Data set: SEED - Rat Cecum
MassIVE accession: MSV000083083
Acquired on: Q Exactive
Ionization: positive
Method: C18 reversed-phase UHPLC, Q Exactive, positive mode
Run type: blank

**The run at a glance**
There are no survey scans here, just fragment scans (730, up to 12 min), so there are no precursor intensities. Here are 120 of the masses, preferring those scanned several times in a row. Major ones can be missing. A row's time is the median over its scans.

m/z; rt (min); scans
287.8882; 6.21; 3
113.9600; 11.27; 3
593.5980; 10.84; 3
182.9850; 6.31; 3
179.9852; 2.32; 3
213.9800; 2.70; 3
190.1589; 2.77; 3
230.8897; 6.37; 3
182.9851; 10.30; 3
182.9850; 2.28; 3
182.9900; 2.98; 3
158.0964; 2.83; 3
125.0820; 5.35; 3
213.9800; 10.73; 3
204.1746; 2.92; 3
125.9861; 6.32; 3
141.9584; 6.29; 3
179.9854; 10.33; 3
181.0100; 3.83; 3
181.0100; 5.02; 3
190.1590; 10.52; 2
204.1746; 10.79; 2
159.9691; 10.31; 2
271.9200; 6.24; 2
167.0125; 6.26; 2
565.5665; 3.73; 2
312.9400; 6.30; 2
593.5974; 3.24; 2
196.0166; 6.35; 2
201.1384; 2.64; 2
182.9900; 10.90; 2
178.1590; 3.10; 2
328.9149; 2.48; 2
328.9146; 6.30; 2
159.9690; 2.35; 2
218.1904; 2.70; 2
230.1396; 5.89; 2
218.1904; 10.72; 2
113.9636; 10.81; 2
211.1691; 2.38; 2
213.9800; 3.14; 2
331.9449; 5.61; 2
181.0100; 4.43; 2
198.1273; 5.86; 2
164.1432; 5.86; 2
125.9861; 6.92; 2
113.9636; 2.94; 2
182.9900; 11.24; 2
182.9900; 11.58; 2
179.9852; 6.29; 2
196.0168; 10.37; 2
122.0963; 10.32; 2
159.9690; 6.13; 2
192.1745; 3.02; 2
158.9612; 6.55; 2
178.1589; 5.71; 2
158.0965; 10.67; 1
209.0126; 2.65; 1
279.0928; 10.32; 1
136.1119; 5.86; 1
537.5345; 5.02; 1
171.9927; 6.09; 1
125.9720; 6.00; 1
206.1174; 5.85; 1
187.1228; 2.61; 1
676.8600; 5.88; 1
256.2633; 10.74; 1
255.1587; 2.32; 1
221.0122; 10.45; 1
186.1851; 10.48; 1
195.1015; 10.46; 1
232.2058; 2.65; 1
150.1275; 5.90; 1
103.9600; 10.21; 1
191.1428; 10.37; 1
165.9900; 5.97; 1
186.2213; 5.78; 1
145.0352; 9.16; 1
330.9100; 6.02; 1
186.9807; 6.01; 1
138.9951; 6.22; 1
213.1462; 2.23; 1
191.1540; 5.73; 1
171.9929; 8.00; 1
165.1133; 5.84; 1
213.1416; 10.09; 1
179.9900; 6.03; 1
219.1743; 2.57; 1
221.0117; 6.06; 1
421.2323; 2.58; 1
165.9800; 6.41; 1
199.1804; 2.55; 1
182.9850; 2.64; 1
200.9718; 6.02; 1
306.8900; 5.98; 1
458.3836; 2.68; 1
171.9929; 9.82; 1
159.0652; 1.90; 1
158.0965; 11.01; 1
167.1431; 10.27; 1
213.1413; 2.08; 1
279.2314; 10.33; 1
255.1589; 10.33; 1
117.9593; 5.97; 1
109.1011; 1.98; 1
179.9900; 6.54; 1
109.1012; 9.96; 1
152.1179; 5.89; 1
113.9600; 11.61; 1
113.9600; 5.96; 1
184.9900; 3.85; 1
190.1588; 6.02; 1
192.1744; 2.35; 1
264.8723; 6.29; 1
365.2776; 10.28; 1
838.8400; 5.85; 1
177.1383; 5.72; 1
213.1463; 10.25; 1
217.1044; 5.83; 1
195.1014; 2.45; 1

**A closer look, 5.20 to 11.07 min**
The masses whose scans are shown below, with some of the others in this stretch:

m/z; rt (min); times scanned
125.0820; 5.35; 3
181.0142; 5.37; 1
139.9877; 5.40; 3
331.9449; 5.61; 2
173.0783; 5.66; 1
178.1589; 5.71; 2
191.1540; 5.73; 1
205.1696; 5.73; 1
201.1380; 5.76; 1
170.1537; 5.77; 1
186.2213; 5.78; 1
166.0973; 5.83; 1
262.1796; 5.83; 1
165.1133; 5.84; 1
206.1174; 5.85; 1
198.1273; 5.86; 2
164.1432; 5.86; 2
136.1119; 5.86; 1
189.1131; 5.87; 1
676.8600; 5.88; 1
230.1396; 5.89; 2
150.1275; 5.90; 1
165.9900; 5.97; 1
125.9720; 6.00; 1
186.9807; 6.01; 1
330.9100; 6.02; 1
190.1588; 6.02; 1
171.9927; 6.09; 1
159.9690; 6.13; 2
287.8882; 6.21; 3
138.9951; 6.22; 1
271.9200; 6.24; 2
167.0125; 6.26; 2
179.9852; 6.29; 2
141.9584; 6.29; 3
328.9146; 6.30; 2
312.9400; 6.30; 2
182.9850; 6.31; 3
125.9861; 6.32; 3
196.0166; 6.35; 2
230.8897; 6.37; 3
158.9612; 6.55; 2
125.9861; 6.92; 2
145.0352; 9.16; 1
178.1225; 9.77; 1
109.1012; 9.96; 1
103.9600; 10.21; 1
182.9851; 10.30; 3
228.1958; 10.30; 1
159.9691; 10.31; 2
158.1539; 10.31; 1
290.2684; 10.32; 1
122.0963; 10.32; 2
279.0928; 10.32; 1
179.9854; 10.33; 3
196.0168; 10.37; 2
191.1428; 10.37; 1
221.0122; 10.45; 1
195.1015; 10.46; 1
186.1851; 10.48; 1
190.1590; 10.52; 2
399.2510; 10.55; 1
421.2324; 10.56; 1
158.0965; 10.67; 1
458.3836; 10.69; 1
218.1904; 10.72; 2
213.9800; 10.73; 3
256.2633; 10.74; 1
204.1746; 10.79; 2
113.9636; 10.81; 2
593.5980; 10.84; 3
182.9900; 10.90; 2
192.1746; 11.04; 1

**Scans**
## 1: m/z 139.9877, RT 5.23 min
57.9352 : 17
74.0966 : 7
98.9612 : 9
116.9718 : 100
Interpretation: Likely inorganic or metal-containing ion. This scan alone may not settle the call.

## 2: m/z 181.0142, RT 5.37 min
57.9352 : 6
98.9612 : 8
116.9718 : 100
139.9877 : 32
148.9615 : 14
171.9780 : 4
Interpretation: Likely inorganic or metal-containing ion.

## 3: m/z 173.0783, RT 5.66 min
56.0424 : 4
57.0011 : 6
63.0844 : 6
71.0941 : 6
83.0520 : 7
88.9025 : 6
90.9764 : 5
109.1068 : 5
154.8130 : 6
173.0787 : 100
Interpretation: Likely inorganic or metal-containing ion. This scan alone may not settle the call.

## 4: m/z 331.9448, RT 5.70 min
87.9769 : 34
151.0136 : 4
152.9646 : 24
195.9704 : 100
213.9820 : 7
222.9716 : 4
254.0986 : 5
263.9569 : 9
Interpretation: Likely inorganic or metal-containing ion.

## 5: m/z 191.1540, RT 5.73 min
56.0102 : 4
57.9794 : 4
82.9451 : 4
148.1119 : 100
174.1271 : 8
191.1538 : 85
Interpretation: Ion C12H19N2+, likely [M+H]+ of C12H18N2; structure open.
Peaks:
  191.1538 precursor
  174.1271 C12H16N+ (NH3 lost)
  148.1119 C10H14N+ (C2H5N lost)

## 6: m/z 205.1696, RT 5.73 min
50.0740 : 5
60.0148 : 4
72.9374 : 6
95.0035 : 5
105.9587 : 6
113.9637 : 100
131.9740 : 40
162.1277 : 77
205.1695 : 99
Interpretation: Ion formula C13H21N2+; adduct and structure open. This scan alone may not settle the call.

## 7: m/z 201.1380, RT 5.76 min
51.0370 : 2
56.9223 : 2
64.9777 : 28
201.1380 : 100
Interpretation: Ion formula probably C13H17N2+. This scan alone may not settle the call.

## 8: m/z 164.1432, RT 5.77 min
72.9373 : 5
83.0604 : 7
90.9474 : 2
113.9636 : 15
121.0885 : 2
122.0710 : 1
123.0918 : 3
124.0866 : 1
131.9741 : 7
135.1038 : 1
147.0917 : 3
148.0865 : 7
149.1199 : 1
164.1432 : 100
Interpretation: Ion formula probably C11H18N+. This scan alone may not settle the call.

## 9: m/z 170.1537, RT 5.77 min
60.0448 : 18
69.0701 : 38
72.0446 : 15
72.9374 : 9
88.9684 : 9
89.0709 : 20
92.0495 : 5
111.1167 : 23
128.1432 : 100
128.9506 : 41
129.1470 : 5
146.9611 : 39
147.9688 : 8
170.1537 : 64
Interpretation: Ion formula C10H20NO+; adduct and structure open.
Peaks:
  170.1537 precursor
  128.1432 C8H18N+ (C2H2O lost)
  111.1167 C8H15+ (C2H5NO lost)
  72.0446 C3H6NO+ (C7H14 lost)
  69.0701 C5H9+ (C5H11NO lost)
  60.0448 C2H6NO+ (C8H14 lost)

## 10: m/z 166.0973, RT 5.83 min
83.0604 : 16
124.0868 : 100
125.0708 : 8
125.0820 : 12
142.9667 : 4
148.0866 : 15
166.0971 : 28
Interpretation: Ion C8H12N3O+, likely [M+H]+ of C8H11N3O; structure open.
Peaks:
  166.0971 precursor
  148.0866 C8H10N3+ (H2O lost)
  125.0708 C6H9N2O+ (C2H3N lost)
  124.0868 C6H10N3+ (C2H2O lost)
  83.0604 C4H7N2+ (C4H5NO lost)
Chance of each structure for C8H11N3O [M+H]+:
  N-(2,5-dimethylpyrimidin-4-yl)acetamide, CC(=O)Nc1nc(C)ncc1C (in silico), p=0.09
  CC(=O)Nc1cnc(C)nc1C (in silico), p=0.04
  CC(=O)Nc1nc(C)cnc1C (in silico), p=0.04
  not listed, p=0.83

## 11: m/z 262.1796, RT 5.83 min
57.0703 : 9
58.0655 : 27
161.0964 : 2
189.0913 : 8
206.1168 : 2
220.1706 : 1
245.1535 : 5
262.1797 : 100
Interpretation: Ion formula C16H24NO2+; adduct and structure open.
Peaks:
  262.1797 precursor
  245.1535 C16H21O2+ (NH3 lost)
  206.1168 C12H16NO2+ (C4H8 lost)
  189.0913 C12H13O2+ (C4H11N lost)
  161.0964 C11H13O+ (C5H11NO lost)
  58.0655 C3H8N+
  57.0703 C4H9+

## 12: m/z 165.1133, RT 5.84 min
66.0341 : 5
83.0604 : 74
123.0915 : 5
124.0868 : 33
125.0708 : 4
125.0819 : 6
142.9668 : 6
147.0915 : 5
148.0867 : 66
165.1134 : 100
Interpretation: Ion formula C8H13N4+; adduct and structure open.
Peaks:
  165.1134 precursor
  148.0867 C8H10N3+ (NH3 lost)
  125.0819 C5H9N4+ (C3H4 lost)
  124.0868 C6H10N3+ (C2H3N lost)
  123.0915 C7H11N2+ (CH2N2 lost)
  83.0604 C4H7N2+ (C4H6N2 lost)
  66.0341 C4H4N+ (C4H9N3 lost)

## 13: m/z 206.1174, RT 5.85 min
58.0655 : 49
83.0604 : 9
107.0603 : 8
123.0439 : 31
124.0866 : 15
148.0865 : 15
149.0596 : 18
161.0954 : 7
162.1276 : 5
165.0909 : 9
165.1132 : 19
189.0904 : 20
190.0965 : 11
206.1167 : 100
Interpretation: Ion formula C12H16NO2+; adduct and structure open.
Peaks:
  206.1167 precursor
  189.0904 C12H13O2+ (NH3 lost)
  165.0909 C10H13O2+ (C2H3N lost)
  162.1276 C11H16N+ (CO2 lost)
  161.0954 C11H13O+ (CH3NO lost)
  149.0596 C9H9O2+ (C3H7N lost)
  123.0439 C7H7O2+ (C5H9N lost)
  58.0655 C3H8N+ (C9H8O2 lost)

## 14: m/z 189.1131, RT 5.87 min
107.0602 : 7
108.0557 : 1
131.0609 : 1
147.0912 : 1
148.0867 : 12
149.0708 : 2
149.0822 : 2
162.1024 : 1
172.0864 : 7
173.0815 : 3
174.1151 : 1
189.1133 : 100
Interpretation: Ion formula C10H13N4+; adduct and structure open.
Peaks:
  189.1133 precursor
  173.0815 C9H9N4+ (CH4 lost)
  172.0864 C10H10N3+ (NH3 lost)
  162.1024 C9H12N3+ (HCN lost)
  149.0822 C7H9N4+ (C3H4 lost)
  148.0867 C8H10N3+ (C2H3N lost)
  147.0912 C9H11N2+ (CH2N2 lost)
  131.0609 C8H7N2+ (C2H6N2 lost)
  108.0557 C5H6N3+ (C5H7N lost)
  107.0602 C6H7N2+ (C4H6N2 lost)

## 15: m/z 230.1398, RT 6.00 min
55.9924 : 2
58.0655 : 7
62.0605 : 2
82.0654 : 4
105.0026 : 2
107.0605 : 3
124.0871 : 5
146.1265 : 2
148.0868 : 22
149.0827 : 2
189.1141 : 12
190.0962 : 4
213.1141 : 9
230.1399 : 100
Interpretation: Ion formula C12H16N5+; adduct and structure open.
Peaks:
  230.1399 precursor
  213.1141 C12H13N4+ (NH3 lost)
  189.1141 C10H13N4+ (C2H3N lost)
  149.0827 C7H9N4+ (C5H7N lost)
  148.0868 C8H10N3+ (C4H6N2 lost)
  124.0871 C6H10N3+ (C6H6N2 lost)
  107.0605 C6H7N2+ (C6H9N3 lost)
  82.0654 C5H8N+ (C7H8N4 lost)
  58.0655 C3H8N+ (C9H8N4 lost)

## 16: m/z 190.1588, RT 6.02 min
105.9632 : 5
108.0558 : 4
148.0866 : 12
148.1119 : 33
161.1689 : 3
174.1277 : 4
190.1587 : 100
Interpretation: Ion formula C13H20N+; adduct and structure open.
Peaks:
  190.1587 precursor
  174.1277 C12H16N+ (CH4 lost)
  148.1119 C10H14N+ (C3H6 lost)

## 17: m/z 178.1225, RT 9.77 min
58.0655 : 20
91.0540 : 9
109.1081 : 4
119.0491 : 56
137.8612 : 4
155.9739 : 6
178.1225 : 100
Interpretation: Ion formula C11H16NO+; adduct and structure open.
Peaks:
  178.1225 precursor
  119.0491 C8H7O+ (C3H9N lost)
  91.0540 C7H7+ (C4H9NO lost)
  58.0655 C3H8N+ (C8H8O lost)
Chance of each structure for C11H16NO [M]+:
  (3-formylphenyl)methyl-trimethylazanium, C[N+](C)(C)Cc1cccc(C=O)c1, p=0.18
  (2-formylphenyl)methyl-trimethylazanium, C[N+](C)(C)Cc1ccccc1C=O, p=0.18
  trimethyl(phenacyl)azanium, C[N+](C)(C)CC(=O)c1ccccc1, p=0.16
  (4-formylphenyl)methyl-trimethylazanium, C[N+](C)(C)Cc1ccc(C=O)cc1, p=0.04
  not listed, p=0.44

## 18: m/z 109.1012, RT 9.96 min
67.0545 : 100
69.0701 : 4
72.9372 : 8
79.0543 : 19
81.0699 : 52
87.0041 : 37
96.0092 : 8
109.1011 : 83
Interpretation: Ion formula C8H13+; adduct and structure open.
Peaks:
  109.1011 precursor
  81.0699 C6H9+ (C2H4 lost)
  79.0543 C6H7+ (C2H6 lost)
  69.0701 C5H9+ (C3H4 lost)
  67.0545 C5H7+ (C3H6 lost)

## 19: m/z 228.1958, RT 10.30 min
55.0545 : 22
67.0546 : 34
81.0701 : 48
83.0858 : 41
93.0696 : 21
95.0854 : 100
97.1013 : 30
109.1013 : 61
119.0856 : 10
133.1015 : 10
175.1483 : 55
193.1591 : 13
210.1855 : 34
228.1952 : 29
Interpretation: Ion formula C13H26NO2+; adduct and structure open.
Peaks:
  228.1952 precursor
  210.1855 C13H24NO+ (H2O lost)
  193.1591 C13H21O+ (H2O + NH3 lost)
  175.1483 C13H19+ (2 H2O + NH3 lost)
  133.1015 C10H13+
  119.0856 C9H11+
  109.1013 C8H13+ (C5H13NO2 lost)
  97.1013 C7H13+ (C6H13NO2 lost)
  95.0854 C7H11+ (C6H15NO2 lost)
  93.0696 C7H9+
  83.0858 C6H11+ (C7H15NO2 lost)
  81.0701 C6H9+ (C7H17NO2 lost)
  67.0546 C5H7+ (C8H19NO2 lost)
  55.0545 C4H7+ (C9H19NO2 lost)

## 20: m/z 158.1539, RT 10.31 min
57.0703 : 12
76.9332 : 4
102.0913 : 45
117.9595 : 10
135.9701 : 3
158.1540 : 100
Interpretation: Ion C9H20NO+, likely [M+H]+ of C9H19NO; structure open.
Peaks:
  158.1540 precursor
  102.0913 C5H12NO+ (C4H8 lost)
  57.0703 C4H9+ (C5H11NO lost)

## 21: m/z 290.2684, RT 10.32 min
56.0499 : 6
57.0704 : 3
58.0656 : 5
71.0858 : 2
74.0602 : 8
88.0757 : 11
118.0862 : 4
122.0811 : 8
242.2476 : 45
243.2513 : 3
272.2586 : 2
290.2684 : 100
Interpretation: Ion formula C16H36NO3+; adduct and structure open.
Peaks:
  290.2684 precursor
  272.2586 C16H34NO2+ (H2O lost)
  242.2476 C15H32NO+ (CH4O2 lost)
  122.0811 C4H12NO3+ (C12H24 lost)
  118.0862 C5H12NO2+ (C11H24O lost)
  88.0757 C4H10NO+
  74.0602 C3H8NO+
  71.0858 C5H11+
  58.0656 C3H8N+
  57.0704 C4H9+
  56.0499 C3H6N+

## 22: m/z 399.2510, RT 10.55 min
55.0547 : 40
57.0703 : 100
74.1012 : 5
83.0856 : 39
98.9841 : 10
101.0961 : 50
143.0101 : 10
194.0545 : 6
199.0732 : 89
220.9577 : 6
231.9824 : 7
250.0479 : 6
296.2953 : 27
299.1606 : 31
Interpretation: Tri(butoxyethyl)phosphate, CCCCOCCOP(=O)(OCCOCCCC)OCCOCCCC or a close isomer (C18H39O7P, [M+H]+). Class: Organic phosphoric acids and derivatives.
Peaks:
  299.1606 C12H28O6P+ (C6H12O lost)
  199.0732 C6H16O5P+
  143.0101 C2H8O5P+
  101.0961 C6H13O+
  98.9841 H4O4P+
  83.0856 C6H11+
  57.0703 C4H9+
  55.0547 C4H7+
Chance of each structure for C18H39O7P [M+H]+:
  Tri(butoxyethyl)phosphate, CCCCOCCOP(=O)(OCCOCCCC)OCCOCCCC, p=0.48
  not listed, p=0.52

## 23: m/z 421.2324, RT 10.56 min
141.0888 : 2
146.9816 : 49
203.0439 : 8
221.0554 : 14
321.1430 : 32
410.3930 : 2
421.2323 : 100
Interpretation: Appears at about the same time as scan 22, and the two masses fit one molecule, C18H39O7P, as [M+H]+ there and [M+Na]+ here. The ion is then C18H39NaO7P+.
Peaks:
  421.2323 precursor
  321.1430 C12H27NaO6P+ (C6H12O lost)
  221.0554 C6H15NaO5P+
  203.0439 C6H13NaO4P+
  146.9816 C2H5NaO4P+
  141.0888 C6H14NaO2+
Chance of each structure for C18H39O7P [M+Na]+:
  Tri(butoxyethyl)phosphate, CCCCOCCOP(=O)(OCCOCCCC)OCCOCCCC, p=0.10
  not listed, p=0.90

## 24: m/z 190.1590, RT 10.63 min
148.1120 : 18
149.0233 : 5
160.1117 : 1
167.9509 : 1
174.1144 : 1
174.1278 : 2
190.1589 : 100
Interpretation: Ion formula C13H20N+; adduct and structure open.
Peaks:
  190.1589 precursor
  174.1278 C12H16N+ (CH4 lost)
  160.1117 C11H14N+ (C2H6 lost)
  148.1120 C10H14N+ (C3H6 lost)

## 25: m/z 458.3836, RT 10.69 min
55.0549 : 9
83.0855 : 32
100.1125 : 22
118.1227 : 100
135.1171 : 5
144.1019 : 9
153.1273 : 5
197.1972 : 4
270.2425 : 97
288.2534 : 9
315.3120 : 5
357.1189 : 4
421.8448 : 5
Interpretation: Ion formula C26H52NO5+; adduct and structure open. Class: Fatty Acyls.
Peaks:
  288.2534 C16H34NO3+ (C10H18O2 lost)
  270.2425 C16H32NO2+ (C10H20O3 lost)
  153.1273 C10H17O+
  144.1019 C7H14NO2+
  135.1171 C10H15+
  118.1227 C6H16NO+
  100.1125 C6H14N+
  83.0855 C6H11+
  55.0549 C4H7+

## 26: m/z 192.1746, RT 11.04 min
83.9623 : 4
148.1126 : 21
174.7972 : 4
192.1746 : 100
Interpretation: Ion formula C13H22N+; adduct and structure open.
Peaks:
  192.1746 precursor
  148.1126 C10H14N+ (C3H8 lost)

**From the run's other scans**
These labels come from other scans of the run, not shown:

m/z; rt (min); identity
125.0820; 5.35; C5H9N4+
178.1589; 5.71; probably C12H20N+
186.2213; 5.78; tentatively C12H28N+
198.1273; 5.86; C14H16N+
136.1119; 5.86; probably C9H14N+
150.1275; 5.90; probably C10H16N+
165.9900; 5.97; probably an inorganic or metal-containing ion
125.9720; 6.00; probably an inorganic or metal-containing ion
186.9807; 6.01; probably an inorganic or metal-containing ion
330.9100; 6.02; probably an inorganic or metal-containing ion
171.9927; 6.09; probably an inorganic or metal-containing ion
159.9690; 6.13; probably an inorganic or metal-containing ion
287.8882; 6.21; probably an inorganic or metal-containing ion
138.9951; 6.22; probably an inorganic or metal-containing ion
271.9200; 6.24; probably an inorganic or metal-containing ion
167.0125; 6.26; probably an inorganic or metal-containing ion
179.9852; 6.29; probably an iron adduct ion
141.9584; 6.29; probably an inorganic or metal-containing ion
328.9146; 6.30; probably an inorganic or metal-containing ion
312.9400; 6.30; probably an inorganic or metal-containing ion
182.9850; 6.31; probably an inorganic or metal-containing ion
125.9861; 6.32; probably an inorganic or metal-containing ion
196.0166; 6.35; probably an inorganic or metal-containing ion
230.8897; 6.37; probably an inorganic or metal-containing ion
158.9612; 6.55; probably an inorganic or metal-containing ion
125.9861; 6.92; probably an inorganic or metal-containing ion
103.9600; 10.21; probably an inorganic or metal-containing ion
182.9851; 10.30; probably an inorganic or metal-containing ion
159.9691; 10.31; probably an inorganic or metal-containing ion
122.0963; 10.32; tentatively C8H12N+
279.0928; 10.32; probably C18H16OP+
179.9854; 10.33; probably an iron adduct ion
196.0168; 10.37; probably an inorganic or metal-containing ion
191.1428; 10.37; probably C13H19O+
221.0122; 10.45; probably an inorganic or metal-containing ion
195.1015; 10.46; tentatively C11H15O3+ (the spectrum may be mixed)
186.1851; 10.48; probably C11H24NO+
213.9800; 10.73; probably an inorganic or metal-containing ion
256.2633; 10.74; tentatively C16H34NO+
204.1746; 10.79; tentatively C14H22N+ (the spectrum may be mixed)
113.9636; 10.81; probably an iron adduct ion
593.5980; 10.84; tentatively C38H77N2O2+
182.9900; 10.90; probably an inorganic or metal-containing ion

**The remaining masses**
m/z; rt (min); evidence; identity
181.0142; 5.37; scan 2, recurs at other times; probably an inorganic or metal-containing ion (perhaps background, or a peak's tail)
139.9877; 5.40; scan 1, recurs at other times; probably an inorganic or metal-containing ion (perhaps background, or a peak's tail)
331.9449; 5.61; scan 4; probably an inorganic or metal-containing ion
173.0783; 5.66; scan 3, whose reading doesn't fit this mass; unknown
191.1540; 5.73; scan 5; probably C12H18N2 [M+H]+
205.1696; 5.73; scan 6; probably C13H21N2+
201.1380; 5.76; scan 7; tentatively C13H17N2+
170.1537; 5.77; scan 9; C10H20NO+
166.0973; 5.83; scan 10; probably C8H11N3O [M+H]+
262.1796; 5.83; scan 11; C16H24NO2+
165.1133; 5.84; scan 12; C8H13N4+
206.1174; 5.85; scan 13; C12H16NO2+
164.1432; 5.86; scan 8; tentatively C11H18N+
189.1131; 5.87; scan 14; C10H13N4+
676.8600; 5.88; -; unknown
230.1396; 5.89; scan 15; C12H16N5+
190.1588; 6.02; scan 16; C13H20N+
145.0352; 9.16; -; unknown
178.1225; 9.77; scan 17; C11H16NO+
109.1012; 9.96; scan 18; C8H13+
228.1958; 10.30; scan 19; C13H26NO2+
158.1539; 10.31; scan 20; probably C9H19NO [M+H]+
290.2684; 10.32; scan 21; C16H36NO3+
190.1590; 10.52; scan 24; C13H20N+
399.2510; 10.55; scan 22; Tri(butoxyethyl)phosphate or an isomer, C18H39O7P [M+H]+, usually a lab contaminant
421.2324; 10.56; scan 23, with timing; probably [M+Na]+ of the molecule that gives 399.2510 (Tri(butoxyethyl)phosphate or an isomer), usually a lab contaminant
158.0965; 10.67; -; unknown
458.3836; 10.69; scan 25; C26H52NO5+
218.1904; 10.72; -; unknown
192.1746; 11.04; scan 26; C13H22N+

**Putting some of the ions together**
- At 10.55 min, 2 masses probably come from one molecule, Tri(butoxyethyl)phosphate or an isomer (C18H39O7P), usually a lab contaminant: 399.2510 [M+H]+ and 421.2324 [M+Na]+.